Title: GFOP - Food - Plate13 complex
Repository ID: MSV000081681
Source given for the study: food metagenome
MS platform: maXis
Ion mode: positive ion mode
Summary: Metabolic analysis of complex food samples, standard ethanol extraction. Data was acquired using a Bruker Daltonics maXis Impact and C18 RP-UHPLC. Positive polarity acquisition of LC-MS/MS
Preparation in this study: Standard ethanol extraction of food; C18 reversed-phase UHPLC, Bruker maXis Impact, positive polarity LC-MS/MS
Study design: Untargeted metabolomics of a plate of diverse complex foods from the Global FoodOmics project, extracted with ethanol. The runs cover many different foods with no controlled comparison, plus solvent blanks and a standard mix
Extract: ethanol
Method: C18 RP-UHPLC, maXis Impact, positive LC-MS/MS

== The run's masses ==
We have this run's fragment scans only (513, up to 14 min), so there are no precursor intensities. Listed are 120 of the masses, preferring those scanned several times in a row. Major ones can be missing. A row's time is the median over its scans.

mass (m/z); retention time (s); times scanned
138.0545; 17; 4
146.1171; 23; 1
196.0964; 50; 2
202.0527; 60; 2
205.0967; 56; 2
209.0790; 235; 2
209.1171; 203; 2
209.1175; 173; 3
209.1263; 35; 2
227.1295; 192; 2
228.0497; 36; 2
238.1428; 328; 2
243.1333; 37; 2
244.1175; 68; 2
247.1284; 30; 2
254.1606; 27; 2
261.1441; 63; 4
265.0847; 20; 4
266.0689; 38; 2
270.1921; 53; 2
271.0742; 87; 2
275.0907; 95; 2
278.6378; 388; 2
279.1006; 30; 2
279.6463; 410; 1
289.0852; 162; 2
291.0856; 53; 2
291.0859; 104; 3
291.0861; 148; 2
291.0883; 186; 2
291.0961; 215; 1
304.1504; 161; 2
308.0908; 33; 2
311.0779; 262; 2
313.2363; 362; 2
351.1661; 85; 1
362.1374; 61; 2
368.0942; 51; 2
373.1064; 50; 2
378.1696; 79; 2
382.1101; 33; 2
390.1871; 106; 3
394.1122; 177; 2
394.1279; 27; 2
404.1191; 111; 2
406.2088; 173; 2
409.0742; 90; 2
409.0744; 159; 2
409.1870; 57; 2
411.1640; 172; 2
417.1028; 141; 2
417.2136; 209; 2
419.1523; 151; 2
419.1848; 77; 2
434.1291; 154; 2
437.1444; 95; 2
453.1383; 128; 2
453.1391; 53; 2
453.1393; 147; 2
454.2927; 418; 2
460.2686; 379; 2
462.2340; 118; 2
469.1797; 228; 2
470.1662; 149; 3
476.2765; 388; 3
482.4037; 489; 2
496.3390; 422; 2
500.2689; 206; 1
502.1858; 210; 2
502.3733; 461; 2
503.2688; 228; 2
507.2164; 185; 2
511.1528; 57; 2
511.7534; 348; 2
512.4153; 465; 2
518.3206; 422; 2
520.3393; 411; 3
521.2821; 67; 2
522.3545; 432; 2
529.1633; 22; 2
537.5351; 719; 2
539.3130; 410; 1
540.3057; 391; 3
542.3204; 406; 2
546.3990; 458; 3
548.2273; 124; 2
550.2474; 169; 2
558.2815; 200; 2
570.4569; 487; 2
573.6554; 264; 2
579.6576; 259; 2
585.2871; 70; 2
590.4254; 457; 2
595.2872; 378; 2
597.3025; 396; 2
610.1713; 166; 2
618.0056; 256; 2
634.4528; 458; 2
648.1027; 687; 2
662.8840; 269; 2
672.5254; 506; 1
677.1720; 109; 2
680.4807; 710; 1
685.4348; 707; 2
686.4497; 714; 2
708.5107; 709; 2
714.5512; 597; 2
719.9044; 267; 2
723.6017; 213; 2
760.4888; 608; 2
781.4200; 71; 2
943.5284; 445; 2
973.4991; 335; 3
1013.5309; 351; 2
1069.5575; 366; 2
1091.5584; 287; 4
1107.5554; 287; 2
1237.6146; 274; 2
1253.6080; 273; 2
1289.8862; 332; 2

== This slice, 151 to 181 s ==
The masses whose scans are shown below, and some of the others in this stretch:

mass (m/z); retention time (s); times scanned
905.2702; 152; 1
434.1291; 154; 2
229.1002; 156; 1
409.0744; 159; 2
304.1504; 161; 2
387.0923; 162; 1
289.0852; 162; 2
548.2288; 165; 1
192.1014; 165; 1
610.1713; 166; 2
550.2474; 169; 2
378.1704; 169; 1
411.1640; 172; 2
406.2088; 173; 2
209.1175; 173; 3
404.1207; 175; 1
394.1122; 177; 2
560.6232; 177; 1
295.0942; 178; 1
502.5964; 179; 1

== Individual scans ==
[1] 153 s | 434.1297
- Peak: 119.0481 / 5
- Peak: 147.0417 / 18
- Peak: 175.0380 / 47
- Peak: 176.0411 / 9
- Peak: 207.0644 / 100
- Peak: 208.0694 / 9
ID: Tentatively 2-O-sinapoyl-glucaric acid, COc1cc(C=CC(=O)OC(C(=O)O)C(O)C(O)C(O)C(=O)O)cc(OC)c1O (C17H20O12, [M+NH4]+). Class: Organooxygen compounds.
Possible structures for C17H20O12 [M+NH4]+ (probability): 54% 2-O-sinapoyl-glucaric acid, COc1cc(C=CC(=O)OC(C(=O)O)C(O)C(O)C(O)C(=O)O)cc(OC)c1O; 5% COc1cc(C=CC(=O)O)cc(OC)c1OC(=O)C(O)C(O)C(O)C(O)C(=O)O; 41% not listed
Fragment ions: 119.0481 C8H7O+; 175.0380 C10H7O3+; 207.0644 C11H11O4+

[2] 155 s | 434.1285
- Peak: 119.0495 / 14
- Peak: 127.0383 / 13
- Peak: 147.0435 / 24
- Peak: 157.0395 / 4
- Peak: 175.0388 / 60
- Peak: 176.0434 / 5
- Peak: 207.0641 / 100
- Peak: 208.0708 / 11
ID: Tentatively 2-O-sinapoyl-glucaric acid, COc1cc(C=CC(=O)OC(C(=O)O)C(O)C(O)C(O)C(=O)O)cc(OC)c1O (C17H20O12, [M+NH4]+). Class: Organooxygen compounds.
Possible structures for C17H20O12 [M+NH4]+ (probability): 54% 2-O-sinapoyl-glucaric acid, COc1cc(C=CC(=O)OC(C(=O)O)C(O)C(O)C(O)C(=O)O)cc(OC)c1O; 5% COc1cc(C=CC(=O)O)cc(OC)c1OC(=O)C(O)C(O)C(O)C(O)C(=O)O; 41% not listed
Fragment ions: 119.0495 C8H7O+; 127.0383 C6H7O3+; 147.0435 C9H7O2+; 175.0388 C10H7O3+; 207.0641 C11H11O4+

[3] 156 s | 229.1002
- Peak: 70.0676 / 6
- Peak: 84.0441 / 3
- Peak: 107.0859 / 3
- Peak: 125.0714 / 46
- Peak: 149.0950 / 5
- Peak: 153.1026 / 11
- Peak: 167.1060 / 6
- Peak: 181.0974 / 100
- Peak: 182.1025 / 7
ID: Tentatively cyclo(methionylpropyl), CSCCC1NC(=O)C2CCCN2C1=O or a related isomer (C10H16N2O2S, [M+H]+).
Fragment ions: 125.0714 C6H9N2O+ (loss of C4H8OS); 149.0950 C10H13O+ (loss of H4N2OS); 153.1026 C8H13N2O+ (loss of C2H4OS); 167.1060 C10H15O2+ (loss of H2N2S); 181.0974 C9H13N2O2+ (loss of CH4S)

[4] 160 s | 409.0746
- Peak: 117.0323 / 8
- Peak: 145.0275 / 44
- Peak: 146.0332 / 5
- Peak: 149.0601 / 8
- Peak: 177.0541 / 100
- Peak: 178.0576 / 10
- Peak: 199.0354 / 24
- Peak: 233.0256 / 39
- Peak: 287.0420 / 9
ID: O-Feruloylgalactaric acid, COc1cc(C=CC(=O)OC(C(=O)O)C(O)C(O)C(O)C(=O)O)ccc1O or a close isomer (C16H18O11, [M+Na]+). Class: Organooxygen compounds.
Possible structures for C16H18O11 [M+Na]+ (probability): 43% O-Feruloylgalactaric acid, COc1cc(C=CC(=O)OC(C(=O)O)C(O)C(O)C(O)C(=O)O)ccc1O; 57% not listed
Fragment ions: 117.0323 C8H5O+; 145.0275 C9H5O2+; 149.0601 C9H9O2+; 177.0541 C10H9O3+; 199.0354 C10H8NaO3+; 233.0256 C6H10NaO8+ (loss of C10H8O3)

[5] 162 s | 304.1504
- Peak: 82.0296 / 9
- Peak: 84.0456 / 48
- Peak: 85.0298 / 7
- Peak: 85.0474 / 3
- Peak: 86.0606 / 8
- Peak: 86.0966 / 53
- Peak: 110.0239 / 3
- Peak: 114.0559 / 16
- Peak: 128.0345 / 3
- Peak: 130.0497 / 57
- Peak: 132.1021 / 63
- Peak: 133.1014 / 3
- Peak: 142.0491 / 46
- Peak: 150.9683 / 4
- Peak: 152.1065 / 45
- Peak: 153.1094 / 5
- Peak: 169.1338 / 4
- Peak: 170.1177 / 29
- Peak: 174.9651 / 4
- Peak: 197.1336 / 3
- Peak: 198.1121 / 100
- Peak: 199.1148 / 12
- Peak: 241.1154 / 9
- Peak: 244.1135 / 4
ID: Ion C12H22N3O6+, likely [M+H]+ of C12H21N3O6; structure open. Class: Carboxylic acids and derivatives.
Fragment ions: 82.0296 C4H4NO+; 86.0606 C4H8NO+; 86.0966 C5H12N+; 114.0559 C5H8NO2+ (loss of C7H14N2O4); 130.0497 C5H8NO3+ (loss of C7H14N2O3); 132.1021 C6H14NO2+ (loss of C6H8N2O4); 142.0491 C6H8NO3+ (loss of C6H14N2O3); 152.1065 C9H14NO+ (loss of C3H8N2O5); 170.1177 C9H16NO2+ (loss of C3H6N2O4); 198.1121 C10H16NO3+ (loss of C2H6N2O3)

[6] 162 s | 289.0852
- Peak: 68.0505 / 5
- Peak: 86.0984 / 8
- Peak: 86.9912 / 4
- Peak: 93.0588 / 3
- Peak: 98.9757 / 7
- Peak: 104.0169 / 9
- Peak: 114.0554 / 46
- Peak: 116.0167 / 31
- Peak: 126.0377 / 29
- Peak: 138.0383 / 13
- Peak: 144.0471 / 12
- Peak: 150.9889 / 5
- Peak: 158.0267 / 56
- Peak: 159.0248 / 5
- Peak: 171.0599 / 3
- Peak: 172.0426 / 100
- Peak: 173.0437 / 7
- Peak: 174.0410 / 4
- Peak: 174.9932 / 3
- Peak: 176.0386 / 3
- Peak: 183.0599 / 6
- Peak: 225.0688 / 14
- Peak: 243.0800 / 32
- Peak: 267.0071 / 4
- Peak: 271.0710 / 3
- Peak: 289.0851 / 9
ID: Composition C11H17N2O5S+; not identified further. Class: Carboxylic acids and derivatives.
Fragment ions: 68.0505 C4H6N+; 104.0169 C3H6NOS+ (loss of C8H11NO4); 114.0554 C5H8NO2+ (loss of C6H9NO3S); 116.0167 C4H6NOS+ (loss of C7H11NO4); 126.0377 C6H8NS+ (loss of C5H9NO5); 144.0471 C6H10NOS+ (loss of C5H7NO4); 158.0267 C6H8NO2S+ (loss of C5H9NO3); 172.0426 C7H10NO2S+ (loss of C4H7NO3); 225.0688 C10H13N2O2S+ (loss of CH2O2 + H2O); 243.0800 C10H15N2O3S+ (loss of CH2O2); 289.0851 precursor

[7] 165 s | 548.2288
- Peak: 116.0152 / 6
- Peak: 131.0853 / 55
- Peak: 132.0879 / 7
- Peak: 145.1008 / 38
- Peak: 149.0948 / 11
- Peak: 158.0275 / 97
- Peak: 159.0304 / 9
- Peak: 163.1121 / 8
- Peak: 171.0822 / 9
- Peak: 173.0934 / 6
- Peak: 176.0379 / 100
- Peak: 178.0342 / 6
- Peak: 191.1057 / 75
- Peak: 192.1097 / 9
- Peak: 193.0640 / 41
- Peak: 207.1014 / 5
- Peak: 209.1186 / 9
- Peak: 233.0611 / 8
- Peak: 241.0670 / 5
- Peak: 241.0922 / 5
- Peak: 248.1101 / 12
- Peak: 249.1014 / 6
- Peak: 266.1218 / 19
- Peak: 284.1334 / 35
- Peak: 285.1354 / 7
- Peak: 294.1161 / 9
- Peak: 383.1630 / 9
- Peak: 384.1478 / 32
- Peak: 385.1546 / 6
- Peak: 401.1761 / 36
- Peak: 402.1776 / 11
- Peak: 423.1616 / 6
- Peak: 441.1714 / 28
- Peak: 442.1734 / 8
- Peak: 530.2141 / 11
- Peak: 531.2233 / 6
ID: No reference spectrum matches. No confident formula. Small ions: 163.1121 C11H15O+, 145.1008 C11H13+, 131.0853 C10H11+.

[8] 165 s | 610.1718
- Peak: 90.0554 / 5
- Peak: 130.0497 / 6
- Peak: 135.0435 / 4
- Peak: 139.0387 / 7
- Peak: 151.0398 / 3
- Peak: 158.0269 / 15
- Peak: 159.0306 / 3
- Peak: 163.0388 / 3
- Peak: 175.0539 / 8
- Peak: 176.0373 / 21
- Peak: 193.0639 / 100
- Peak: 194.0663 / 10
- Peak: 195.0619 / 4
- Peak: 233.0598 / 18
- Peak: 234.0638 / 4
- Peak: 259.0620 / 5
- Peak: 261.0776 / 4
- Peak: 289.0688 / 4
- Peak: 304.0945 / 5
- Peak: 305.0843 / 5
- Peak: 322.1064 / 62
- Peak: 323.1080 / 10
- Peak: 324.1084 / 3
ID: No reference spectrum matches. Formula candidates: C20H37NO18P+, score 0.25. Small ions: 130.0497 C5H8NO3+.

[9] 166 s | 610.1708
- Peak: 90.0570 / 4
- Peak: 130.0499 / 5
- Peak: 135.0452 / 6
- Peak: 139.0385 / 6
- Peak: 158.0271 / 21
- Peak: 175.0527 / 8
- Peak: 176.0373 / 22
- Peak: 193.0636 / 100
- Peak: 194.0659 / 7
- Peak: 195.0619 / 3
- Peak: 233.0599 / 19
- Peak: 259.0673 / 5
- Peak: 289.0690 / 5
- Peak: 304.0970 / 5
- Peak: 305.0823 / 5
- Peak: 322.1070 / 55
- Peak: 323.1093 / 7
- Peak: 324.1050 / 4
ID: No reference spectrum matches. Formula candidates: C20H37NO18P+, score 0.17.

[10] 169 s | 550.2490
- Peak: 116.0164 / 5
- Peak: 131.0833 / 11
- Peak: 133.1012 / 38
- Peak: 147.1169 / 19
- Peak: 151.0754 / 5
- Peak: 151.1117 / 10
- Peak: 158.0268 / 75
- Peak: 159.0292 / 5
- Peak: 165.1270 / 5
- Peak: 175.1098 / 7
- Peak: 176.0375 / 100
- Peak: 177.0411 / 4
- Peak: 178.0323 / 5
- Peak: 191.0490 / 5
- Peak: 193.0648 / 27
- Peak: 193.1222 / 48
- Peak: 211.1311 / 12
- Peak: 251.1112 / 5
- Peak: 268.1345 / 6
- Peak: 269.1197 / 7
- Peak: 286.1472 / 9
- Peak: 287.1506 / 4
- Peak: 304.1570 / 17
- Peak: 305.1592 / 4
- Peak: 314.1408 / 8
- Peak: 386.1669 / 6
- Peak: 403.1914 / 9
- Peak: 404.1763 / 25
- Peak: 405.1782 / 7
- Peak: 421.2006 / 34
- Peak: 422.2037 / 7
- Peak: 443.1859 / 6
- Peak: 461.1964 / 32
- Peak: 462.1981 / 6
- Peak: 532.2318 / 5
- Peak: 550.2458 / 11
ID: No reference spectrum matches. No confident formula. Small ions: 147.1169 C11H15+, 133.1012 C10H13+.

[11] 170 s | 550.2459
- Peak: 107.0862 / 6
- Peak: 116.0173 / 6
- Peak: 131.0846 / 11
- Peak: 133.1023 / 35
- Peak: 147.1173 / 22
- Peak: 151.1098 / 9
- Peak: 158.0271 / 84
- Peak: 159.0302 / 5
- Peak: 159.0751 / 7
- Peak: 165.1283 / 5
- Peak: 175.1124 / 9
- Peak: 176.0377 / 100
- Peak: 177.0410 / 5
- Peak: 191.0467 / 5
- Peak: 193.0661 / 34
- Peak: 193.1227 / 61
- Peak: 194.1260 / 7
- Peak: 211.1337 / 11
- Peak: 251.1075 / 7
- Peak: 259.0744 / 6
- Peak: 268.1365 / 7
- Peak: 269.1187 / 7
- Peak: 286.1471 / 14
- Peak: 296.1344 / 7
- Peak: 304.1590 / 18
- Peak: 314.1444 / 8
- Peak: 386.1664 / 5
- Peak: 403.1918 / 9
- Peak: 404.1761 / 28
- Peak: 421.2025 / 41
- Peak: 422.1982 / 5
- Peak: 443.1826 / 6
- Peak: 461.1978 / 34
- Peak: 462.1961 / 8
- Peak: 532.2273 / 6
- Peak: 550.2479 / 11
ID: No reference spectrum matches. No confident formula. Losses from the precursor: C5H7NO3 to 421.2025. Small ions: 165.1283 C11H17O+, 147.1173 C11H15+, 131.0846 C10H11+, 107.0862 C8H11+.

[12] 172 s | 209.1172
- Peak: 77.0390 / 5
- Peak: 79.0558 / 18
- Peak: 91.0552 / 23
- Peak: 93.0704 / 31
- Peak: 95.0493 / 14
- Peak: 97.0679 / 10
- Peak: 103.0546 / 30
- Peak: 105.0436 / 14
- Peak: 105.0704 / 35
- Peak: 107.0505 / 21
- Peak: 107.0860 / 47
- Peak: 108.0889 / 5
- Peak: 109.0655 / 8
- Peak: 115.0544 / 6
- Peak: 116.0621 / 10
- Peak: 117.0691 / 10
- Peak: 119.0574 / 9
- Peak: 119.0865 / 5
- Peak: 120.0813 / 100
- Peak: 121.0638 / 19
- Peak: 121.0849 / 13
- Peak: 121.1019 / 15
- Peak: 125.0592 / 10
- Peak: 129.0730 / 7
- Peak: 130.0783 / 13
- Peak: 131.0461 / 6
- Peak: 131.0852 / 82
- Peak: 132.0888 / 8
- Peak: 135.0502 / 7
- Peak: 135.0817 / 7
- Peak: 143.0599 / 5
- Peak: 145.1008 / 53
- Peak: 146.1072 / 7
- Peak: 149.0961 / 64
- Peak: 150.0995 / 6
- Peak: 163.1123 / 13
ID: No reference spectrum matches. No confident formula. Losses from the precursor: CH2O2 to 163.1123, C2H4O2 to 149.0961, CH2O2 + H2O to 145.1008. Small ions: 163.1123 C11H15O+, 145.1008 C11H13+, 131.0852 C10H11+, 121.1019 C9H13+, 119.0865 C9H11+, 117.0691 C9H9+, 109.0655 C7H9O+, 107.0860 C8H11+, 105.0704 C8H9+, 103.0546 C8H7+, 93.0704 C7H9+, 91.0552 C7H7+, 77.0390 C6H5+.

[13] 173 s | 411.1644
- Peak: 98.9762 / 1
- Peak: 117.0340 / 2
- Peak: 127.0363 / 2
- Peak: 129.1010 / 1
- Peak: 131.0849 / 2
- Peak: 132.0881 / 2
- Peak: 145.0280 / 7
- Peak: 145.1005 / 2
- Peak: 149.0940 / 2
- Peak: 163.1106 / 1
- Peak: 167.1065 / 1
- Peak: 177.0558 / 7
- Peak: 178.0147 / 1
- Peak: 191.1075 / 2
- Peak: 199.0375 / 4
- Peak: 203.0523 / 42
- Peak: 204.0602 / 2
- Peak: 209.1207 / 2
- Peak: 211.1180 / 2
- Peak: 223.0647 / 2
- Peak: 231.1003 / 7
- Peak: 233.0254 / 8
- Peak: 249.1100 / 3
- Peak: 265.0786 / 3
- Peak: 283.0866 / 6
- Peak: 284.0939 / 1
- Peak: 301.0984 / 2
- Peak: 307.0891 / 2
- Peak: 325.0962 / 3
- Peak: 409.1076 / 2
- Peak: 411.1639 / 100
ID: Best ion formula, uncertain: C18H28NaO9+.
Fragment ions: 131.0849 C10H11+; 145.0280 C9H5O2+; 145.1005 C11H13+; 149.0940 C8H14NaO+; 191.1075 C12H15O2+; 203.0523 C6H12NaO6+; 211.1180 C8H19O6+; 231.1003 C12H16NaO3+ (loss of C6H12O6); 233.0254 C6H10NaO8+ (loss of C12H18O); 249.1100 C12H18NaO4+ (loss of C6H10O5); 411.1639 precursor

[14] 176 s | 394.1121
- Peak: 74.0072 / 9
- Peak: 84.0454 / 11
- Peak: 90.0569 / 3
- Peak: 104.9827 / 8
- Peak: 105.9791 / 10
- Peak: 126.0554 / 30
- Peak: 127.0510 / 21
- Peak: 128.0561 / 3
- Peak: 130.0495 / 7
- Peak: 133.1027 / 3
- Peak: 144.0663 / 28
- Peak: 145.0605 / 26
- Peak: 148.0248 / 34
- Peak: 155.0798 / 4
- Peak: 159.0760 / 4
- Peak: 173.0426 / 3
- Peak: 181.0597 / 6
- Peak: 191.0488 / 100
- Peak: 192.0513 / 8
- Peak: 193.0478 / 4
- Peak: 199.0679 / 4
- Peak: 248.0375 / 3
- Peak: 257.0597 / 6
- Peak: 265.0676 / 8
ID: Best ion formula, uncertain: C14H24N3O6S2+.
Possible structures for C14H23N3O6S2 [M+H]+ (probability): 13% C=CCSSCC(NC(=O)CCC(N)C(=O)O)C(=O)NC(C)C(=O)O (in silico); 87% not listed
Fragment ions: 84.0454 C4H6NO+; 126.0554 C6H8NO2+; 127.0510 C5H7N2O2+; 130.0495 C5H8NO3+; 144.0663 C6H10NO3+; 145.0605 C5H9N2O3+; 181.0597 C8H9N2O3+; 257.0597 C10H13N2O4S+ (loss of C4H11NO2S); 265.0676 C9H17N2O3S2+ (loss of C5H7NO3)

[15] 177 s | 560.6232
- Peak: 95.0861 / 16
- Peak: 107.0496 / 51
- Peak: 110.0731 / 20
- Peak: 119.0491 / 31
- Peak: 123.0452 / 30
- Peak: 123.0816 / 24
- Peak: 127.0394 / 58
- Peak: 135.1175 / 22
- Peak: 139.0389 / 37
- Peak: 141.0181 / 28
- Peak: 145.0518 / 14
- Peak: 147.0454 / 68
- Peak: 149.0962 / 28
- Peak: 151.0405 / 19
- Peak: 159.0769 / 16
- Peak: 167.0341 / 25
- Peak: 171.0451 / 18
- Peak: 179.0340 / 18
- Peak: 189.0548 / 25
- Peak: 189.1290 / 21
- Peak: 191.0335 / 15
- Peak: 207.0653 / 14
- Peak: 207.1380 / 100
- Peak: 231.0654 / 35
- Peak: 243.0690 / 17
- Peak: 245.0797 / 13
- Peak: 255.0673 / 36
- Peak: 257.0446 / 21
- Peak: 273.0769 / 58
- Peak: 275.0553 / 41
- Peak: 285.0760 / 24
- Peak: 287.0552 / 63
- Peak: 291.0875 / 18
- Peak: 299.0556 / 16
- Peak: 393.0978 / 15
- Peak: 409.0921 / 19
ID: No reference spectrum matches. No confident formula. Small ions: 135.1175 C10H15+, 127.0394 C6H7O3+, 107.0496 C7H7O+, 95.0861 C7H11+.

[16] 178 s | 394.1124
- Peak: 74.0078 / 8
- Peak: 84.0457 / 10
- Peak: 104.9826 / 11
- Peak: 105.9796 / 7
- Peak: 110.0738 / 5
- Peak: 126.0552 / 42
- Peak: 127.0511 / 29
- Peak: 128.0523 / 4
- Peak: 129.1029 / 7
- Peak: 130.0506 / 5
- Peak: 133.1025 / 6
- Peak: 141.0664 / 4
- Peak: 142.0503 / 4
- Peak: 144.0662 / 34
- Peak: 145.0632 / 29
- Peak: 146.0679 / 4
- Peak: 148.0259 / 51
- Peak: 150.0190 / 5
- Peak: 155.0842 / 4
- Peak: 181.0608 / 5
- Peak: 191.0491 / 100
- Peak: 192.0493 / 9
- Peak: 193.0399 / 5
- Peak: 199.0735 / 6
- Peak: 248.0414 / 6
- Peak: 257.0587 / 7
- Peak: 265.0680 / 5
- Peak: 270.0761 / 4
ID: Best ion formula, uncertain: C14H24N3O6S2+.
Possible structures for C14H23N3O6S2 [M+H]+ (probability): 13% C=CCSSCC(NC(=O)CCC(N)C(=O)O)C(=O)NC(C)C(=O)O (in silico); 87% not listed
Fragment ions: 126.0552 C6H8NO2+; 127.0511 C5H7N2O2+; 129.1029 C6H13N2O+; 130.0506 C5H8NO3+; 142.0503 C6H8NO3+; 144.0662 C6H10NO3+; 145.0632 C8H7N3+•; 148.0259 C7H4N2O2+•; 150.0190 C7H4NO3+; 181.0608 C8H9N2O3+; 192.0493 C6H10NO6+; 199.0735 C5H15N2O4S+ (loss of C9H9NO2S); 248.0414 C9H14NO3S2+ (loss of C5H10N2O3); 257.0587 C10H13N2O4S+ (loss of C4H11NO2S); 265.0680 C9H17N2O3S2+ (loss of C5H7NO3)

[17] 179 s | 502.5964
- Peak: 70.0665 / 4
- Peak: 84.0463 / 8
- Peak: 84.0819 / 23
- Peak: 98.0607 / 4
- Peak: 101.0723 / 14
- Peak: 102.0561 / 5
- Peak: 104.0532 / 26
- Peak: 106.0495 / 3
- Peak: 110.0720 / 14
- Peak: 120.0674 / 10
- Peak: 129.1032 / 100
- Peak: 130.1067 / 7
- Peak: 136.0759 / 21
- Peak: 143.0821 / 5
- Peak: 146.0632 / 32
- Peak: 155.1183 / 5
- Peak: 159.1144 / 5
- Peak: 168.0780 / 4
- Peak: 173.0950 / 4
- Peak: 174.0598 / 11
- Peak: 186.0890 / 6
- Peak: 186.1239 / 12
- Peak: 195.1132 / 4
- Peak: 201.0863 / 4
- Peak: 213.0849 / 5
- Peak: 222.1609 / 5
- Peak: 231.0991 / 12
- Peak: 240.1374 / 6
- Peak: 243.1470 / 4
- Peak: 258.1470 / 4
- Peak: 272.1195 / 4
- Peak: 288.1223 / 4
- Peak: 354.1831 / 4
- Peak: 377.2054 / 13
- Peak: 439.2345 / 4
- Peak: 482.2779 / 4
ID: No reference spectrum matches. No confident formula. Small ions: 155.1183 C8H15N2O+, 136.0759 C8H10NO+, 129.1032 C6H13N2O+.

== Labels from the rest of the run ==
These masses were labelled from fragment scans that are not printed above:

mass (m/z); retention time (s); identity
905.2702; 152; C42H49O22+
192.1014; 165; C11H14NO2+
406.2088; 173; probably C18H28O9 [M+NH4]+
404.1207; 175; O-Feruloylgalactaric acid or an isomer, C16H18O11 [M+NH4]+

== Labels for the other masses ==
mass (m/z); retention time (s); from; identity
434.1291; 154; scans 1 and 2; tentatively 2-O-sinapoyl-glucaric acid, C17H20O12 [M+NH4]+
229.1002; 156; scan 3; tentatively cyclo(methionylpropyl) or an isomer, C10H16N2O2S [M+H]+
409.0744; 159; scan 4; O-Feruloylgalactaric acid or an isomer, C16H18O11 [M+Na]+
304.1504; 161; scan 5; probably C12H21N3O6 [M+H]+
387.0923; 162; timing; probably [M+H]+ of the molecule that gives 409.0744 (O-Feruloylgalactaric acid or an isomer)
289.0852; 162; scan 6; C11H17N2O5S+
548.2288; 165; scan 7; no label
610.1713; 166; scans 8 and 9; no label
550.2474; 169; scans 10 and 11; no label
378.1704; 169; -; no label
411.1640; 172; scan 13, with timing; probably [M+Na]+ of the molecule that gives 406.2088 (C18H28O9)
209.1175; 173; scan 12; no label
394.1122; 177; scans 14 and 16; tentatively C14H24N3O6S2+
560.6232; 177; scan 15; no label
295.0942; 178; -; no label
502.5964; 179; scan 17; no label

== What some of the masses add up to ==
- At 159 s, 2 masses probably come from one molecule, O-Feruloylgalactaric acid or an isomer (C16H18O11): 409.0744 [M+Na]+ and 387.0923 [M+H]+.
- At 173 s, 2 masses probably come from one molecule, C18H28O9: 406.2088 [M+NH4]+ and 411.1640 [M+Na]+.